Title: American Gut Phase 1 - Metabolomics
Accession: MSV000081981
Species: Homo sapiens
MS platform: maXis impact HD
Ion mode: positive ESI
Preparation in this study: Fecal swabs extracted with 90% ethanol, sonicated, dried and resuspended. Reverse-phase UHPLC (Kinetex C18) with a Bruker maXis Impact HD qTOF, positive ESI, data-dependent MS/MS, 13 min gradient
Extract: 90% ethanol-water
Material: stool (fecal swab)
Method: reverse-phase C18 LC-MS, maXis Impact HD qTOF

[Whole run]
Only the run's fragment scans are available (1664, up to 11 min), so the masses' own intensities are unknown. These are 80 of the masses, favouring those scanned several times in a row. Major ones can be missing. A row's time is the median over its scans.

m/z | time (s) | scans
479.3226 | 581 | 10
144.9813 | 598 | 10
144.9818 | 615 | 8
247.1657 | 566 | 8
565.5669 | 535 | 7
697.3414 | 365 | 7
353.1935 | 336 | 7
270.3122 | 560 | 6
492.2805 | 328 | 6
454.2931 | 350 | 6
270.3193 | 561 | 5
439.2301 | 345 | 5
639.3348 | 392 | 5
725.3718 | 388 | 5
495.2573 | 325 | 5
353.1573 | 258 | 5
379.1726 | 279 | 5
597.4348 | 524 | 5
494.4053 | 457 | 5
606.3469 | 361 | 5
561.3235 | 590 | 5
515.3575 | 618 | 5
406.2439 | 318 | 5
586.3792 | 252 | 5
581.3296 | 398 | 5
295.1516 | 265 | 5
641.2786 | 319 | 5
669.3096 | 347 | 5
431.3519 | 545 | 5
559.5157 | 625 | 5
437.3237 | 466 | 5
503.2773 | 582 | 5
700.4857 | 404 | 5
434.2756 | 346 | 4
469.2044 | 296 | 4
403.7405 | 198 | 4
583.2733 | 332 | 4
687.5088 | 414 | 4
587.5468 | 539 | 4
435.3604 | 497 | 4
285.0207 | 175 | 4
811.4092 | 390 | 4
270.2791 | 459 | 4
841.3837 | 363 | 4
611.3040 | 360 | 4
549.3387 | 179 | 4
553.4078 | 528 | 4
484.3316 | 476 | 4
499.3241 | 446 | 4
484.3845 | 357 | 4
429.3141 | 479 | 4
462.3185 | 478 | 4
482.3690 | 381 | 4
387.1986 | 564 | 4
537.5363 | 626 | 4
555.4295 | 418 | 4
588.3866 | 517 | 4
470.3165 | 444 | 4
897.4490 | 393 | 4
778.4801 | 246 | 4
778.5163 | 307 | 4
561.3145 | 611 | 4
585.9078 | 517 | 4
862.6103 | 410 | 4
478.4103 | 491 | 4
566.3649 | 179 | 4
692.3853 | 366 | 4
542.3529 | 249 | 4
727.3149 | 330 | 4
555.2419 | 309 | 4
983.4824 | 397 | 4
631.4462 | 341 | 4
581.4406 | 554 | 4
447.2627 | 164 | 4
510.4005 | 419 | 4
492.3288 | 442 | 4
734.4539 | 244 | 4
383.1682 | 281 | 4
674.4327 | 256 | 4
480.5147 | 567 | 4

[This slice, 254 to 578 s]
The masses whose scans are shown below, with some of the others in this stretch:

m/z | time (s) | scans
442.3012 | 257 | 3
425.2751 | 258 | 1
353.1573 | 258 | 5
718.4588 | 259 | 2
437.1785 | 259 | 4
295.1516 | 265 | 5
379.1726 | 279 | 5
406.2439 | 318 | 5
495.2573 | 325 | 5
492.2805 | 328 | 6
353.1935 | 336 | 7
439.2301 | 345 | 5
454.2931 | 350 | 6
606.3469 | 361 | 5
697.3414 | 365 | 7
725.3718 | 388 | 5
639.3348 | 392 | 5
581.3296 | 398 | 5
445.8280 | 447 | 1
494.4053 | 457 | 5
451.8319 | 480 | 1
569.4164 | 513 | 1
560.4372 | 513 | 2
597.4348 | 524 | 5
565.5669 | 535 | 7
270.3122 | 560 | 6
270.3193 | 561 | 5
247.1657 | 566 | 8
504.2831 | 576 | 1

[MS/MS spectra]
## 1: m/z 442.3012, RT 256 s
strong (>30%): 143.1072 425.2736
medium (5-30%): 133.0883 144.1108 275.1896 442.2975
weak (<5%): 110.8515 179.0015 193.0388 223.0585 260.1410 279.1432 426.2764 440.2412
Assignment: [M+NH4]+ of C20H40O9, probably CCCCCC(=O)OCCOCCOCCOCCOCCOCCOCCO. Likely class: Fatty Acyls.
Chance of each structure for C20H40O9 [M+NH4]+: 0.71 CCCCCC(=O)OCCOCCOCCOCCOCCOCCOCCO; 0.29 something else
Annotated peaks: 143.1072 C8H15O2+ (*CCOC(=O)CCCCC); 425.2736 C20H41O9+; 442.2975 C20H44NO9+ (precursor)

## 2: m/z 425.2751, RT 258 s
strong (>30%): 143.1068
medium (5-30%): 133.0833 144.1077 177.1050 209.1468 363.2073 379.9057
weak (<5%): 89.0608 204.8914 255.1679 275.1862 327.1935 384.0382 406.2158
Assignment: Comes out with scan 1, and the two masses fit one molecule, C20H40O9, as [M+NH4]+ there and [M+H]+ here. That would make the ion C20H41O9+.
Chance of each structure for C20H40O9 [M+H]+: 0.10 CCCCCC(=O)OCCOCCOCCOCCOCCOCCOCCO; 0.05 CCOC(=O)CCCCCOCCOCCOCCOCCOCCOCCO; 0.04 CCCCOCC1(OCCO)COCCOCCOCCOCCOCCOC1; 0.81 something else
Annotated peaks: 143.1068 C8H15O2+; 275.1862 C14H27O5+

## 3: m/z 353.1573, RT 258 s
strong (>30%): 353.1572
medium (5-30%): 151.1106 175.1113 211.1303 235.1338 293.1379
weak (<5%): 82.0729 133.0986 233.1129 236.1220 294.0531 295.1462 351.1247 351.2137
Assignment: Tentative composition C16H26NaO7+.

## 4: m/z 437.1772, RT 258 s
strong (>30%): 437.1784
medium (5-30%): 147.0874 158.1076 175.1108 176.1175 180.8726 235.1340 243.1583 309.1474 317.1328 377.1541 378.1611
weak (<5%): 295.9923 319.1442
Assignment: Tentative composition C20H30NaO9+. A better scan would help confirm this.

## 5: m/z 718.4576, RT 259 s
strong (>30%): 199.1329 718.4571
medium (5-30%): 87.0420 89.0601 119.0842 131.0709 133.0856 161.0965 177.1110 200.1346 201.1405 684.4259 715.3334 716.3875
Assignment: Tentative composition C33H68NO15+. A better scan would help confirm this.
Annotated peaks: 89.0601 C4H9O2+; 131.0709 C6H11O3+; 161.0965 C11H13O+; 199.1329 C11H19O3+; 718.4571 C33H68NO15+ (precursor)

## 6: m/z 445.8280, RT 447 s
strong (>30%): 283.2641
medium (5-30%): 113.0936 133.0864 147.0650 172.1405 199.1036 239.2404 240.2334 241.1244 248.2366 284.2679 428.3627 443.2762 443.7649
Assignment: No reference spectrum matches. No formula scored well.

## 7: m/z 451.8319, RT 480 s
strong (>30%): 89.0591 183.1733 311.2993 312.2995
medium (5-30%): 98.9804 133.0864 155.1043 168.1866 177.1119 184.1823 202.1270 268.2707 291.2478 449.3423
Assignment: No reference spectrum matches. No formula scored well. Fragments with one fitting formula: 89.0591 C4H9O2+.

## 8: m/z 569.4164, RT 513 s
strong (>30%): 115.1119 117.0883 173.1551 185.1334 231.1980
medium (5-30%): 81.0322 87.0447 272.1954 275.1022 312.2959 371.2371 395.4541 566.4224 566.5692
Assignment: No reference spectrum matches. No formula scored well. Fragments with one fitting formula: 115.1119 C7H15O+, 87.0447 C4H7O2+.

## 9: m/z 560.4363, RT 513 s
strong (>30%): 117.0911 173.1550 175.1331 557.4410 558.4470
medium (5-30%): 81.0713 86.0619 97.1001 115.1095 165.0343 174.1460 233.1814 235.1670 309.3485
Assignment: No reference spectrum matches. No formula scored well. Fragments with one fitting formula: 117.0911 C6H13O2+, 97.1001 C7H13+.

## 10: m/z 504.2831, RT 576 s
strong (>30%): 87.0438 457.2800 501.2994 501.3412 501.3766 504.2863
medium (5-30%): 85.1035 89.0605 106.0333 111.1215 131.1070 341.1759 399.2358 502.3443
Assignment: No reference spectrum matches. No formula scored well. Fragments with one fitting formula: 131.1070 C7H15O2+, 87.0438 C4H7O2+.

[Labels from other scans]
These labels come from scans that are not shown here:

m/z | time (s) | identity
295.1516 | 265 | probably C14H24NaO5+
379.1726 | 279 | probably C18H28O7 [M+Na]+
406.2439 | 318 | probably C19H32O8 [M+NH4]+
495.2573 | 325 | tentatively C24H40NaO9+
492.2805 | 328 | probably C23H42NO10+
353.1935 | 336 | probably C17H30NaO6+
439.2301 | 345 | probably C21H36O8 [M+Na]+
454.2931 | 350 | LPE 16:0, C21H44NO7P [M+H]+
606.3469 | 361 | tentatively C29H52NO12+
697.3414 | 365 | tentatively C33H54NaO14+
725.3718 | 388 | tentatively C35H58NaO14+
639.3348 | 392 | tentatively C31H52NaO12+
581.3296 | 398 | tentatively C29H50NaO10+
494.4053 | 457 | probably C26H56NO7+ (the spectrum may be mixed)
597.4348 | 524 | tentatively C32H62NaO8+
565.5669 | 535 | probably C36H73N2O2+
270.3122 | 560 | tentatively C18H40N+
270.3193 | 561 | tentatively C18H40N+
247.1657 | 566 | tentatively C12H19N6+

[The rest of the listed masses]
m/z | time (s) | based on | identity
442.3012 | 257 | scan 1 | likely CCCCCC(=O)OCCOCCOCCOCCOCCOCCOCCO, C20H40O9 [M+NH4]+, usually a lab contaminant
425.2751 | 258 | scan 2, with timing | probably [M+H]+ of the molecule that gives 442.3012 (likely CCCCCC(=O)OCCOCCOCCOCCOCCOCCOCCO), usually a lab contaminant
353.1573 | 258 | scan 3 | tentatively C16H26NaO7+
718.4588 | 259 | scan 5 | tentatively C33H68NO15+, in a PEG-type series, so probably a contaminant
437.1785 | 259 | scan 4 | tentatively C20H30NaO9+
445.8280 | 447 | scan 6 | unassigned
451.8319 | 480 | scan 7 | unassigned
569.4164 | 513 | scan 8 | unassigned
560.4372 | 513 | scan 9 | unassigned
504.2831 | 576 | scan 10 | unassigned

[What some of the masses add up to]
- At 257 s, 2 masses probably come from one molecule, likely CCCCCC(=O)OCCOCCOCCOCCOCCOCCOCCO (C20H40O9), usually a lab contaminant: 442.3012 [M+NH4]+ and 425.2751 [M+H]+.